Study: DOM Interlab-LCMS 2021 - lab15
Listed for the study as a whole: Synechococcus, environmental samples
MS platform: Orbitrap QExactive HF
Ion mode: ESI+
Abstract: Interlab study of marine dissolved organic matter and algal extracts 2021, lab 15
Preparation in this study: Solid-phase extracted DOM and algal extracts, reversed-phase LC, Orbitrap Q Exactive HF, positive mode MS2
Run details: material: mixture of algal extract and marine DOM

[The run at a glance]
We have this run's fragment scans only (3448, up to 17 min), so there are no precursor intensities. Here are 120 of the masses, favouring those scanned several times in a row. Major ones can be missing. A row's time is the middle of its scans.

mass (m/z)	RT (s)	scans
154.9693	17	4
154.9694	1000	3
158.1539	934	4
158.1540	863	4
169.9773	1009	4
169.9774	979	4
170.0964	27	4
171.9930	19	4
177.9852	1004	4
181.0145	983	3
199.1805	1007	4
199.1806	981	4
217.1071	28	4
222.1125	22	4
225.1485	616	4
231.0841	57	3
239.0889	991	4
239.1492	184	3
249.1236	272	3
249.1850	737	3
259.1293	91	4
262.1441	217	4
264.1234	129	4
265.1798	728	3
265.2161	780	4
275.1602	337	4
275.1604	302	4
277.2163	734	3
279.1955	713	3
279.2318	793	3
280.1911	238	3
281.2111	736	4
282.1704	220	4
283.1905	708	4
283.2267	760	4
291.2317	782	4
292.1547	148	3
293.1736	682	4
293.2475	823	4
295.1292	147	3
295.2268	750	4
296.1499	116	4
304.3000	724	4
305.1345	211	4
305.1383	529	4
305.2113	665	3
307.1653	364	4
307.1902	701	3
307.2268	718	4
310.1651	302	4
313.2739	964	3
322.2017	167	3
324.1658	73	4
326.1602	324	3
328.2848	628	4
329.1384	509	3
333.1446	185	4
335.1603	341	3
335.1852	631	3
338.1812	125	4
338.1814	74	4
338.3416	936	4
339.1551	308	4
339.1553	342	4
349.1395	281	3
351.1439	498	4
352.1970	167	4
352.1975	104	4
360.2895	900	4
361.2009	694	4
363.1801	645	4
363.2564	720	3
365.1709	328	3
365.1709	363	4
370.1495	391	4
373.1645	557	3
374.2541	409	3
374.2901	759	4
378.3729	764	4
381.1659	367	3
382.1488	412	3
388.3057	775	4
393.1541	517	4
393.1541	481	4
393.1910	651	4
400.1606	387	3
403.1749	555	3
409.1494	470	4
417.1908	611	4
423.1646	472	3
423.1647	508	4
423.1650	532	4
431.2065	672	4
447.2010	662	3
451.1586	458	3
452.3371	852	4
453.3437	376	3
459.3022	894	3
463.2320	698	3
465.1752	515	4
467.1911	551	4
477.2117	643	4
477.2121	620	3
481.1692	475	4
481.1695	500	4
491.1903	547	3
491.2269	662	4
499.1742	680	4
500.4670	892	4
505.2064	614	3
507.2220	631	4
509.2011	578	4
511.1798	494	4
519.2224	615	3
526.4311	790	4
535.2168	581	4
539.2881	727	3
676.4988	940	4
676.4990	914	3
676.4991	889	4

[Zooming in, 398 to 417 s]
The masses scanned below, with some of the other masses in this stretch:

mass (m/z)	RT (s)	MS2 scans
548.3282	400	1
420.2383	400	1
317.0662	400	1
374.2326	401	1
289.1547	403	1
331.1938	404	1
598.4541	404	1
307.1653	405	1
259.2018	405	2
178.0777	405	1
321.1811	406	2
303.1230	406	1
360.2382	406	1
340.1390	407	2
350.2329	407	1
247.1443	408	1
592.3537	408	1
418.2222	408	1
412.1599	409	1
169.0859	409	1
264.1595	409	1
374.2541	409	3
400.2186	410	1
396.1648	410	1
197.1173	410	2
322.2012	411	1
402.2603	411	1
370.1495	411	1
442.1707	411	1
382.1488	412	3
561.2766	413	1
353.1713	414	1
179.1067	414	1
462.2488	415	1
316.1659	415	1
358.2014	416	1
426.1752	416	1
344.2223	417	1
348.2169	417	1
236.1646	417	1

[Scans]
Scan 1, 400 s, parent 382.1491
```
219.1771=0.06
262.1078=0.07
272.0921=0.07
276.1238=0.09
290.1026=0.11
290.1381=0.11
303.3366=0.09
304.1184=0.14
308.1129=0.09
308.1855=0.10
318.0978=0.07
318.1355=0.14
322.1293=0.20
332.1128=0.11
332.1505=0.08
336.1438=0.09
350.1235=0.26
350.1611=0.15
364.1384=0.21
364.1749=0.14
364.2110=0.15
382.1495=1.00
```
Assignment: Level 4: C18H23NO8 | [M+H]+.
Annotated peaks:
382.1495 C18H24NO8+ (precursor)
364.1384 C18H22NO7+ loss of H2O
350.1235 C17H20NO7+ loss of CH4O
336.1438 C17H22NO6+ loss of CH2O2
332.1128 C17H18NO6+
322.1293 C16H20NO6+ loss of C2H4O2
318.1355 C17H20NO5+ loss of CH2O2 + H2O
318.0978 C16H16NO6+
308.1129 C15H18NO6+ loss of C3H6O2
304.1184 C16H18NO5+ loss of C2H6O3
290.1381 C16H20NO4+ loss of C2H4O4
290.1026 C15H16NO5+ loss of C3H8O3
276.1238 C15H18NO4+
272.0921 C15H14NO4+
262.1078 C14H16NO4+

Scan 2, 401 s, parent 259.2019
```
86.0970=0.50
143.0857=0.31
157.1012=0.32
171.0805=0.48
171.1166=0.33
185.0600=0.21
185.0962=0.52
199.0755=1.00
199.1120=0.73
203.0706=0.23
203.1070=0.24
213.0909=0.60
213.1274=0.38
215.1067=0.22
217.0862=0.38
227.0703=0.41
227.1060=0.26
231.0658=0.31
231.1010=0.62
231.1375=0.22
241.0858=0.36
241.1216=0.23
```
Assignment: Best ion formula, uncertain: C13H27N2O3+. May be an in-source fragment.

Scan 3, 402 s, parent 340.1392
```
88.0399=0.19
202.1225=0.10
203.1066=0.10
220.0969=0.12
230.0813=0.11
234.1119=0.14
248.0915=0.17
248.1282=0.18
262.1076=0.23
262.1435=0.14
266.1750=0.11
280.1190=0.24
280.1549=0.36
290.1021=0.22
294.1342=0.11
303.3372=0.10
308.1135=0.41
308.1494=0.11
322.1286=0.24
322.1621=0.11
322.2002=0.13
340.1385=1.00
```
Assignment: Likely formula C16H21NO7 ([M+H]+, ion C16H22NO7+). Estimated probability 0.84.
Annotated peaks:
340.1385 C16H22NO7+ (precursor)
322.1286 C16H20NO6+ loss of H2O
308.1135 C15H18NO6+ loss of CH4O
294.1342 C15H20NO5+ loss of CH2O2
290.1021 C15H16NO5+
280.1190 C14H18NO5+ loss of C2H4O2
262.1435 C15H20NO3+ loss of CH2O4
262.1076 C14H16NO4+ loss of C2H6O3
248.1282 C14H18NO3+ loss of C2H4O4
248.0915 C13H14NO4+ loss of C3H8O3
230.0813 C13H12NO3+
220.0969 C12H14NO3+
203.1066 C13H15O2+
202.1225 C13H16NO+
88.0399 C3H6NO2+

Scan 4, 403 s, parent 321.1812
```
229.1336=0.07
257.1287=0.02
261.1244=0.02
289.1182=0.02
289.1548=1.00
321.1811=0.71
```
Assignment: Best ion formula, uncertain: C17H25N2O4+. Estimated probability 0.74.
Annotated peaks:
321.1811 C17H25N2O4+ (precursor)
289.1548 C16H21N2O3+ loss of CH4O
229.1336 C14H17N2O+ loss of C3H8O3

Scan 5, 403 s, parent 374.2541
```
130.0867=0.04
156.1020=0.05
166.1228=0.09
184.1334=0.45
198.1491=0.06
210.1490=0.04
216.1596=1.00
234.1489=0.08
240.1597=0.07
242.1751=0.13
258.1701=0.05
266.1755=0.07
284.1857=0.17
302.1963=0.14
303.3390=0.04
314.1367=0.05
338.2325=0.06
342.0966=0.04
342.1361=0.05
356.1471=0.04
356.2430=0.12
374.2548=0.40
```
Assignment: Likely formula C19H35NO6 ([M+H]+, ion C19H36NO6+). Estimated probability 0.87.
Annotated peaks:
374.2548 C19H36NO6+ (precursor)
356.2430 C19H34NO5+ loss of H2O
338.2325 C19H32NO4+ loss of 2 H2O
302.1963 C15H28NO5+ loss of C4H8O
284.1857 C15H26NO4+ loss of C4H10O2
258.1701 C13H24NO4+
242.1751 C13H24NO3+
240.1597 C13H22NO3+
216.1596 C11H22NO3+
210.1490 C12H20NO2+
198.1491 C11H20NO2+
184.1334 C10H18NO2+
166.1228 C10H16NO+
156.1020 C8H14NO2+
130.0867 C6H12NO2+

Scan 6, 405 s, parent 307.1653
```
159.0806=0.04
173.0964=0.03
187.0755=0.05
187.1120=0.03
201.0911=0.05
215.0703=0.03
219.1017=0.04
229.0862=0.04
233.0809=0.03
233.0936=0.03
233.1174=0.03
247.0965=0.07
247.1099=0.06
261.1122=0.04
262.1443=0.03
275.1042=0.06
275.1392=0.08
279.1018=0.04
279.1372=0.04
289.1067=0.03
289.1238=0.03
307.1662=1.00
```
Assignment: Best ion formula, uncertain: C16H23N2O4+. Estimated probability 0.66.
Annotated peaks:
307.1662 C16H23N2O4+ (precursor)
275.1392 C15H19N2O3+ loss of CH4O
262.1443 C15H20NO3+ loss of CH3NO
261.1122 C15H17O4+ loss of CH6N2
247.0965 C14H15O4+ loss of C2H8N2
233.1174 C14H17O3+ loss of C2H6N2O
233.0809 C13H13O4+ loss of C3H10N2
229.0862 C14H13O3+
219.1017 C13H15O3+ loss of C3H8N2O
215.0703 C13H11O3+
201.0911 C13H13O2+
187.1120 C13H15O+
187.0755 C12H11O2+
173.0964 C12H13O+
159.0806 C11H11O+
Ranked candidates for C16H22N2O4 [M+H]+:
inproquone, CCCOC1=C(N2CC2)C(=O)C(OCCC)=C(N2CC2)C1=O: 23%
Diatretol, COC1(CC(C)C)NC(=O)C(O)(Cc2ccccc2)NC1=O: 3%
something else: 74%

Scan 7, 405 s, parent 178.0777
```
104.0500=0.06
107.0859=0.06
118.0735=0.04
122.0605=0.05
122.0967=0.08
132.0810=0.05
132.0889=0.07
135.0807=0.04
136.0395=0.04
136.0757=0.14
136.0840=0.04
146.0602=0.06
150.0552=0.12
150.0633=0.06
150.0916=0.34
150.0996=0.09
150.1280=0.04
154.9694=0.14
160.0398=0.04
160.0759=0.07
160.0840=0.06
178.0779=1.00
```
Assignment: Formula: undetermined. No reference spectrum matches.

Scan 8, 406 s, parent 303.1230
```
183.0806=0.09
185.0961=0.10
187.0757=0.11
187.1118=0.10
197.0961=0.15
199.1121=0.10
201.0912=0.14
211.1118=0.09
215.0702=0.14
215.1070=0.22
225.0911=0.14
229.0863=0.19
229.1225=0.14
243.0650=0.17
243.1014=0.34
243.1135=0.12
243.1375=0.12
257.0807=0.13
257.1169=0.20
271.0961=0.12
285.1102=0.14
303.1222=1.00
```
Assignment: Ion formula C17H19O5+; adduct and structure open. Estimated probability 0.99.
Annotated peaks:
303.1222 C17H19O5+ (precursor)
271.0961 C16H15O4+ loss of CH4O
257.1169 C16H17O3+ loss of CH2O2
257.0807 C15H13O4+ loss of C2H6O
243.1014 C15H15O3+ loss of C2H4O2
243.0650 C14H11O4+ loss of C3H8O
229.1225 C15H17O2+ loss of C2H2O3
229.0863 C14H13O3+ loss of C3H6O2
225.0911 C15H13O2+ loss of C2H6O3
215.1070 C14H15O2+ loss of C3H4O3
215.0702 C13H11O3+ loss of C4H8O2
211.1118 C15H15O+ loss of C2H4O4
201.0912 C13H13O2+
199.1121 C14H15O+
197.0961 C14H13O+
187.1118 C13H15O+
187.0757 C12H11O2+
185.0961 C13H13O+
183.0806 C13H11O+

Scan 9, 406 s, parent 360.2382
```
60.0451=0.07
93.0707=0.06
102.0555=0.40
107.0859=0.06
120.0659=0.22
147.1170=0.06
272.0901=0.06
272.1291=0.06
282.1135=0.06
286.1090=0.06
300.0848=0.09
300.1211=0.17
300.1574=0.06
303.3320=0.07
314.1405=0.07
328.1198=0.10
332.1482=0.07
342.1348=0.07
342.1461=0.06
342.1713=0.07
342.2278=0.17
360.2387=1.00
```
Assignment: Likely formula C18H33NO6 ([M+H]+, ion C18H34NO6+).

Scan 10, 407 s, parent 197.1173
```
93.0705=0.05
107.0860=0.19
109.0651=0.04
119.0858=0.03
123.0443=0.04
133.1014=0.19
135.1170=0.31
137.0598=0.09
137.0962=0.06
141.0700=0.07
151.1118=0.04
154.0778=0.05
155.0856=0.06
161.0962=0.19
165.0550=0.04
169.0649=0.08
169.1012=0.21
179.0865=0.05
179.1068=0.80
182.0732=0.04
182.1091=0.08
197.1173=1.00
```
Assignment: Tentative: Loliolide (C11H16O3, [M+H]+), CC1(C)CC(O)CC2(C)OC(=O)C=C12, or a close isomer.
Annotated peaks:
197.1173 C11H17O3+ (precursor)
179.1068 C11H15O2+ loss of H2O
161.0962 C11H13O+ loss of 2 H2O
151.1118 C10H15O+ loss of CH2O2
137.0962 C9H13O+ loss of C2H4O2
137.0598 C8H9O2+ loss of C3H8O
135.1170 C10H15+ loss of CH2O3
133.1014 C10H13+ loss of CH2O2 + H2O
123.0443 C7H7O2+ loss of C4H10O
119.0858 C9H11+ loss of C2H6O3
109.0651 C7H9O+ loss of C4H8O2
107.0860 C8H11+ loss of C3H6O3
93.0705 C7H9+

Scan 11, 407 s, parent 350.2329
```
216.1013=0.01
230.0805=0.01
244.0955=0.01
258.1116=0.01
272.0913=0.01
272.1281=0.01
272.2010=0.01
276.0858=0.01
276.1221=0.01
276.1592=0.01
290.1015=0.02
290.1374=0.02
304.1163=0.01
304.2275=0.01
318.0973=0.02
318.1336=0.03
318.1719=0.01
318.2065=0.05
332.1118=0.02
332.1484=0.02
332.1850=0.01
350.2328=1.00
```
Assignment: Ion formula C20H32NO4+; adduct and structure open.

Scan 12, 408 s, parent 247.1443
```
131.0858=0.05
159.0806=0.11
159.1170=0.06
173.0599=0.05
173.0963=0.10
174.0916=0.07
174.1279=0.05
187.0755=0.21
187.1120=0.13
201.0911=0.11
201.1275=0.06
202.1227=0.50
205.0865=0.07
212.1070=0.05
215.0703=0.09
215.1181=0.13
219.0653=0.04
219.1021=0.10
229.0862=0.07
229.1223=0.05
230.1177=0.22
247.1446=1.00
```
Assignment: Ion formula C14H19N2O2+; adduct and structure open. Estimated probability 1.00.
Annotated peaks:
247.1446 C14H19N2O2+ (precursor)
230.1177 C14H16NO2+ loss of NH3
215.1181 C13H15N2O+ loss of CH4O
212.1070 C14H14NO+ loss of H2O + NH3
202.1227 C13H16NO+ loss of CH3NO
201.0911 C13H13O2+ loss of CH6N2
187.1120 C13H15O+ loss of CH4N2O
187.0755 C12H11O2+ loss of C2H8N2
174.1279 C12H16N+ loss of C2H3NO2
174.0916 C11H12NO+ loss of C3H7NO
173.0963 C12H13O+ loss of C2H6N2O
173.0599 C11H9O2+ loss of C3H10N2
159.1170 C12H15+ loss of C2H4N2O2
159.0806 C11H11O+ loss of C3H8N2O
131.0858 C10H11+

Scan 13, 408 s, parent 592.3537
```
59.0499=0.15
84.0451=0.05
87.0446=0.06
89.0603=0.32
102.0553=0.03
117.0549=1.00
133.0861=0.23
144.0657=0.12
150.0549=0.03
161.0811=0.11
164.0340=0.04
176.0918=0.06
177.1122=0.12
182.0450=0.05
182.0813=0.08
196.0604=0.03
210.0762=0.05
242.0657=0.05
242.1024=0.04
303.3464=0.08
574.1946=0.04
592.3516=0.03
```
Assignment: [M+NH4]+ of C25H50O14; best candidate, uncertain: COC(=O)COCCOCCOCCOCCOCCOCCOCCOCCOCCOCCOCCO. Estimated probability 0.70. Class: Carboxylic acids and derivatives.
Annotated peaks:
592.3516 C25H54NO14+ (precursor)
242.1024 C11H16NO5+
242.0657 C10H12NO6+
210.0762 C10H12NO4+
182.0813 C9H12NO3+
182.0450 C8H8NO4+
177.1122 C8H17O4+
176.0918 C7H14NO4+
161.0811 C7H13O4+
133.0861 C6H13O3+
117.0549 C5H9O3+
89.0603 C4H9O2+
87.0446 C4H7O2+
59.0499 C3H7O+
Ranked candidates for C25H50O14 [M+NH4]+:
COC(=O)COCCOCCOCCOCCOCCOCCOCCOCCOCCOCCOCCO: 70%
something else: 30%

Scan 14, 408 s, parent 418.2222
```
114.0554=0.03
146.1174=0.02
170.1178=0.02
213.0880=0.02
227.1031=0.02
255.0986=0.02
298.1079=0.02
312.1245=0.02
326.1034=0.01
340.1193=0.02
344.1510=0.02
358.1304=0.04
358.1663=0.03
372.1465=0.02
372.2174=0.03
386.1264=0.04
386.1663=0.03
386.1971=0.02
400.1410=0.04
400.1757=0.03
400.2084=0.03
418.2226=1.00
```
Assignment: Best ion formula, uncertain: C23H32NO6+.

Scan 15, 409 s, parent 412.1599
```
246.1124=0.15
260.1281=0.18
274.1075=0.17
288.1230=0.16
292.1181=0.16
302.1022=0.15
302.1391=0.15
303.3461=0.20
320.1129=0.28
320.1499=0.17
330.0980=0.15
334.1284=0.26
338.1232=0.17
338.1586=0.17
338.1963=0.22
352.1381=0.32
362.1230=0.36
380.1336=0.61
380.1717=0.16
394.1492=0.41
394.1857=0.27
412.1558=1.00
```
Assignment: Best ion formula, uncertain: C19H26NO9+. Estimated probability 0.74.
Annotated peaks:
394.1492 C19H24NO8+ loss of H2O
380.1336 C18H22NO8+ loss of CH4O
362.1230 C18H20NO7+
338.1232 C16H20NO7+ loss of C3H6O2
334.1284 C17H20NO6+ loss of C2H6O3
330.0980 C17H16NO6+
320.1499 C17H22NO5+ loss of C2H4O4
320.1129 C16H18NO6+ loss of C3H8O3
302.1391 C17H20NO4+
302.1022 C16H16NO5+
292.1181 C15H18NO5+
288.1230 C16H18NO4+
274.1075 C15H16NO4+
260.1281 C15H18NO3+
246.1124 C14H16NO3+

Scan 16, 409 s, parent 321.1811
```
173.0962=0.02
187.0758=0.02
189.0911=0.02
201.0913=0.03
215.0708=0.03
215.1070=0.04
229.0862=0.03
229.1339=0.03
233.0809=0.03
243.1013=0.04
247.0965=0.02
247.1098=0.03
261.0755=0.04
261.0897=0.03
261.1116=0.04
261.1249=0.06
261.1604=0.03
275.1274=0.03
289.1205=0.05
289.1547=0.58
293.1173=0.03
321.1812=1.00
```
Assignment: Best ion formula, uncertain: C17H25N2O4+. A better scan would help confirm this. Estimated probability 0.73.
Annotated peaks:
321.1812 C17H25N2O4+ (precursor)
289.1547 C16H21N2O3+ loss of CH4O
275.1274 C16H19O4+ loss of CH6N2
261.1604 C15H21N2O2+ loss of C2H4O2
261.1249 C14H17N2O3+ loss of C3H8O
261.1116 C15H17O4+ loss of C2H8N2
247.0965 C14H15O4+ loss of C3H10N2
243.1013 C15H15O3+
233.0809 C13H13O4+ loss of C4H12N2
229.1339 C14H17N2O+ loss of C3H8O3
229.0862 C14H13O3+
215.1070 C14H15O2+
201.0913 C13H13O2+
189.0911 C12H13O2+
173.0962 C12H13O+

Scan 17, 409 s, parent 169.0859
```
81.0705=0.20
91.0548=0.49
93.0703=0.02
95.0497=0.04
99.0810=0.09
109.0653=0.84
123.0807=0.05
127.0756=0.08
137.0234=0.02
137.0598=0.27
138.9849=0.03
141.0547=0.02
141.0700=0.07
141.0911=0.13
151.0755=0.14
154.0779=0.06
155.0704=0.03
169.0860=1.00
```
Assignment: Ion formula C9H13O3+; adduct and structure open. Estimated probability 1.00.
Annotated peaks:
169.0860 C9H13O3+ (precursor)
151.0755 C9H11O2+ loss of H2O
141.0911 C8H13O2+ loss of CO
137.0598 C8H9O2+ loss of CH4O
127.0756 C7H11O2+ loss of C2H2O
123.0807 C8H11O+ loss of CH2O2
109.0653 C7H9O+ loss of C2H4O2
99.0810 C6H11O+ loss of C3H2O2
95.0497 C6H7O+ loss of C3H6O2
91.0548 C7H7+ loss of C2H6O3
81.0705 C6H9+ loss of C3H4O3

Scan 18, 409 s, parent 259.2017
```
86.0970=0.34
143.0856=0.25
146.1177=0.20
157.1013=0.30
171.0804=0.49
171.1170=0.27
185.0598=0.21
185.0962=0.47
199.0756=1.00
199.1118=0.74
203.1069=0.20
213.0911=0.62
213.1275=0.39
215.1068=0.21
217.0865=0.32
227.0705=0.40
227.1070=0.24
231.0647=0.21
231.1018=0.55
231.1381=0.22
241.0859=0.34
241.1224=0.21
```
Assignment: Best ion formula, uncertain: C13H27N2O3+. This spectrum alone may not be enough to confirm it.

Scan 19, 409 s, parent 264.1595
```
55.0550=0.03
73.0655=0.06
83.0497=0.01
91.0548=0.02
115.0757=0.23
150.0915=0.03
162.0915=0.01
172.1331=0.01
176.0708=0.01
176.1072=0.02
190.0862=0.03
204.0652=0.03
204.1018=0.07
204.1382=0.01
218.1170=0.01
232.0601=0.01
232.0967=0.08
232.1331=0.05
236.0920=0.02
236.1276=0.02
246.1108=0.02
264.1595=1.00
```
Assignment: Ion formula C15H22NO3+; adduct and structure open. Estimated probability 0.99.
Annotated peaks:
264.1595 C15H22NO3+ (precursor)
236.1276 C13H18NO3+ loss of C2H4
232.1331 C14H18NO2+ loss of CH4O
218.1170 C13H16NO2+ loss of C2H6O
204.1382 C13H18NO+ loss of C2H4O2
204.1018 C12H14NO2+ loss of C3H8O
190.0862 C11H12NO2+ loss of C4H10O
176.1072 C11H14NO+ loss of C4H8O2
176.0708 C10H10NO2+ loss of C5H12O
172.1331 C9H18NO2+ loss of C6H4O
162.0915 C10H12NO+
150.0915 C9H12NO+
115.0757 C6H11O2+
91.0548 C7H7+
83.0497 C5H7O+
73.0655 C4H9O+
55.0550 C4H7+

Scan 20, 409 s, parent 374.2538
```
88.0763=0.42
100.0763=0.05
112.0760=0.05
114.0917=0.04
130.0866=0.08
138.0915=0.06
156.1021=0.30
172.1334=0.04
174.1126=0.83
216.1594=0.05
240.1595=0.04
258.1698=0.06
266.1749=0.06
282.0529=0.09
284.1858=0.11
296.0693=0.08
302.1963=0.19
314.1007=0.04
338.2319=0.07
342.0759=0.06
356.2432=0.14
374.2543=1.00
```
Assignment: Likely formula C19H35NO6 ([M+H]+, ion C19H36NO6+). Estimated probability 0.81.
Annotated peaks:
374.2543 C19H36NO6+ (precursor)
356.2432 C19H34NO5+ loss of H2O
338.2319 C19H32NO4+ loss of 2 H2O
302.1963 C15H28NO5+ loss of C4H8O
284.1858 C15H26NO4+ loss of C4H10O2
258.1698 C13H24NO4+
240.1595 C13H22NO3+
216.1594 C11H22NO3+
174.1126 C8H16NO3+
172.1334 C9H18NO2+
156.1021 C8H14NO2+
138.0915 C8H12NO+
130.0866 C6H12NO2+
114.0917 C6H12NO+
112.0760 C6H10NO+
100.0763 C5H10NO+
88.0763 C4H10NO+

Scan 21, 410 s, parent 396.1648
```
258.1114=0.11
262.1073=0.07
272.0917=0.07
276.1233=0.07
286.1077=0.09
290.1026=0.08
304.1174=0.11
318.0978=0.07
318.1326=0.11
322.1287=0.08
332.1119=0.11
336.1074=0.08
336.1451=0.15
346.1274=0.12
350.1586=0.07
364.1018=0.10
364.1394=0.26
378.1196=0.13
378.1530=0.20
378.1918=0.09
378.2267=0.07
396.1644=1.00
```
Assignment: Best ion formula, uncertain: C19H26NO8+. Estimated probability 0.57.
Annotated peaks:
396.1644 C19H26NO8+ (precursor)
364.1394 C18H22NO7+ loss of CH4O
336.1451 C17H22NO6+ loss of C2H4O2
336.1074 C16H18NO7+ loss of C3H8O
322.1287 C16H20NO6+ loss of C3H6O2
318.1326 C14H22O8+•
318.0978 C16H16NO6+
304.1174 C16H18NO5+ loss of C3H8O3
290.1026 C15H16NO5+
286.1077 C16H16NO4+
276.1233 C15H18NO4+
262.1073 C14H16NO4+
258.1114 C12H18O6+•

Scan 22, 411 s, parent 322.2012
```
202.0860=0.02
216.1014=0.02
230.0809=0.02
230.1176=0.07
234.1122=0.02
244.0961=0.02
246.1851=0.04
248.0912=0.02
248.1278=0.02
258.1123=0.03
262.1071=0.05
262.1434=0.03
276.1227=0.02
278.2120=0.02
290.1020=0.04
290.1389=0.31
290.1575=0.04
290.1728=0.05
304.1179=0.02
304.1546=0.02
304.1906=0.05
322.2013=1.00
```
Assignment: Ion formula C18H28NO4+; adduct and structure open.

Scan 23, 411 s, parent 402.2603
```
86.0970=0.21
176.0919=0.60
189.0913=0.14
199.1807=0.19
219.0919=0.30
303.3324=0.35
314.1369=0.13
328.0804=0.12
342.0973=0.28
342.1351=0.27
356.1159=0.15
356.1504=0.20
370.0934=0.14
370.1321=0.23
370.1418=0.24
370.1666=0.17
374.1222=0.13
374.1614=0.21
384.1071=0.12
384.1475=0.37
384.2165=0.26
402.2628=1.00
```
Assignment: Losses from the precursor: C8H13NO5 to 199.1807. Low-mass fragments fit 86.0970 C5H12N+. Commonly read as 86.0970 (leucine or isoleucine immonium), though other structures fit. Formula: undetermined. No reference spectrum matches.

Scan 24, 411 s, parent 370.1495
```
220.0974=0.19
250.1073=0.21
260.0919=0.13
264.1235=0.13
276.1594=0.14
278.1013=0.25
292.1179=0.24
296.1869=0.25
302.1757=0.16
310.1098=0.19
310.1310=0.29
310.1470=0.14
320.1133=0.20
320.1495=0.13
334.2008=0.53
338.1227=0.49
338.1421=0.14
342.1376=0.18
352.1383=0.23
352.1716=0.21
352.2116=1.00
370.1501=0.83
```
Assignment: Best ion formula, uncertain: C17H24NO8+.

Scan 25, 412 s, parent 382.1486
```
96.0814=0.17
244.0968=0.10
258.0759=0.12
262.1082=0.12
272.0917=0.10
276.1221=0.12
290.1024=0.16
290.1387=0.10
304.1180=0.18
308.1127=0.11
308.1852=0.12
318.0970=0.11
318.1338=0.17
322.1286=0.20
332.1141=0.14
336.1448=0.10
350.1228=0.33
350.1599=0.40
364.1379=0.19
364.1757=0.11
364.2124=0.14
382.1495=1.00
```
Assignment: Losses from the precursor: H2O to 364.1379, CH4O to 350.1228, C2H4O2 to 322.1286, CH2O2 + H2O to 318.1338. Formula candidates: C18H24NO8+, score 0.65. The first would be C18H23NO8 as [M+H]+. Under C18H24NO8+: assigned product ions: 350.1228 C17H20NO7+, 336.1448 C17H22NO6+, 332.1141 C17H18NO6+, 322.1286 C16H20NO6+, 318.1338 C17H20NO5+, 318.0970 C16H16NO6+, 308.1127 C15H18NO6+, 304.1180 C16H18NO5+, 290.1387 C16H20NO4+, 290.1024 C15H16NO5+, 272.0917 C15H14NO4+, 262.1082 C14H16NO4+, 244.0968 C14H14NO3+, 96.0814 C6H10N+. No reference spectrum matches.

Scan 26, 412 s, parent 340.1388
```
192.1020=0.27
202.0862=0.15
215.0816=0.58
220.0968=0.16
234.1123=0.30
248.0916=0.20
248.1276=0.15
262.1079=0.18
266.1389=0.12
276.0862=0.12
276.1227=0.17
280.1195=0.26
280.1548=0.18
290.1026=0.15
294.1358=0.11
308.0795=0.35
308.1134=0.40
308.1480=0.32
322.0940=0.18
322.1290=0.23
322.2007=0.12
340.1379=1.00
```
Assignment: Best ion formula, uncertain: C16H22NO7+. Estimated probability 0.81.
Annotated peaks:
340.1379 C16H22NO7+ (precursor)
322.1290 C16H20NO6+ loss of H2O
308.1134 C15H18NO6+ loss of CH4O
290.1026 C15H16NO5+
280.1195 C14H18NO5+ loss of C2H4O2
276.1227 C15H18NO4+ loss of CH2O2 + H2O
276.0862 C14H14NO5+
266.1389 C14H20NO4+ loss of C2H2O3
262.1079 C14H16NO4+ loss of C2H6O3
248.1276 C14H18NO3+ loss of C2H4O4
248.0916 C13H14NO4+ loss of C3H8O3
234.1123 C13H16NO3+
220.0968 C12H14NO3+
202.0862 C12H12NO2+
192.1020 C11H14NO2+

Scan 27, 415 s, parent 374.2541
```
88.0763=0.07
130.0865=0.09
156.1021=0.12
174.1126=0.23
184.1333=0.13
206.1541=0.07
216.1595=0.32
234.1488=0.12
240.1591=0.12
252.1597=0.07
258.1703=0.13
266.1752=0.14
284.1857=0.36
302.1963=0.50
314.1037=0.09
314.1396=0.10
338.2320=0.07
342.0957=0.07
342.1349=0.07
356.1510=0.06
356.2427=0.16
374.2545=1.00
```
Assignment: Likely formula C19H35NO6 ([M+H]+, ion C19H36NO6+). Estimated probability 0.74.
Annotated peaks:
374.2545 C19H36NO6+ (precursor)
356.2427 C19H34NO5+ loss of H2O
338.2320 C19H32NO4+ loss of 2 H2O
302.1963 C15H28NO5+ loss of C4H8O
284.1857 C15H26NO4+ loss of C4H10O2
258.1703 C13H24NO4+
240.1591 C13H22NO3+
216.1595 C11H22NO3+
184.1333 C10H18NO2+
174.1126 C8H16NO3+
156.1021 C8H14NO2+
130.0865 C6H12NO2+
88.0763 C4H10NO+

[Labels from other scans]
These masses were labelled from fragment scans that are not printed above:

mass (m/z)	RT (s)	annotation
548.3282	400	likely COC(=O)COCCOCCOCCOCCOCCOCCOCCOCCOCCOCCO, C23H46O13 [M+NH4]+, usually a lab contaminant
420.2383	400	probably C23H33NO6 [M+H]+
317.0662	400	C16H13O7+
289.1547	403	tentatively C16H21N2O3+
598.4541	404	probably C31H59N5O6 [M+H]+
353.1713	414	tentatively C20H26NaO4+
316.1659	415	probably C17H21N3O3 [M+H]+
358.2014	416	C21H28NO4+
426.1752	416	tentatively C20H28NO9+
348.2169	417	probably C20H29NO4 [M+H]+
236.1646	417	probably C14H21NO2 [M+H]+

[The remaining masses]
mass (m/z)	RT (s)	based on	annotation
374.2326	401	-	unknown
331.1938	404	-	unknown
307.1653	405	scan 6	tentatively C16H23N2O4+
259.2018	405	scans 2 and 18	tentatively C13H27N2O3+
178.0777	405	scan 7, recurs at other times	unknown (perhaps background, or a peak's tail)
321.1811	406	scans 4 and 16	tentatively C17H25N2O4+
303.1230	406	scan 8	C17H19O5+
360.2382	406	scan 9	probably C18H33NO6 [M+H]+
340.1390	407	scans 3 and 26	probably C16H21NO7 [M+H]+
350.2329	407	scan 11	probably C20H32NO4+
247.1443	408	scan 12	C14H19N2O2+
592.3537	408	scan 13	tentatively COC(=O)COCCOCCOCCOCCOCCOCCOCCOCCOCCOCCOCCO, C25H50O14 [M+NH4]+, usually a lab contaminant
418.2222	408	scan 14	tentatively C23H32NO6+
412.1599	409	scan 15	tentatively C19H26NO9+
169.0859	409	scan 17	C9H13O3+
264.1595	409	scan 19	C15H22NO3+
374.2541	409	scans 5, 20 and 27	probably C19H35NO6 [M+H]+
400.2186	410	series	probably a PEG-type polymer or detergent, in a series 44.026 Da apart in neutral mass
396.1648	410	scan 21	tentatively C19H26NO8+
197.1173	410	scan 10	tentatively Loliolide or an isomer, C11H16O3 [M+H]+
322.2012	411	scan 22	probably C18H28NO4+
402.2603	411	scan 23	unknown
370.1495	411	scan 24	tentatively C17H24NO8+
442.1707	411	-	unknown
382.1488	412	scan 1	probably C18H23NO8 [M+H]+
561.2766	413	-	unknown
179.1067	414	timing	probably [M+H-H2O]+ of the molecule that gives 197.1173 (tentatively Loliolide or an isomer)
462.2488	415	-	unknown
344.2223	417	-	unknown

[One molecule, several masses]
- At 410 s, 2 masses probably come from one molecule, tentatively Loliolide or an isomer (C11H16O3): 197.1173 [M+H]+ and 179.1067 [M+H-H2O]+.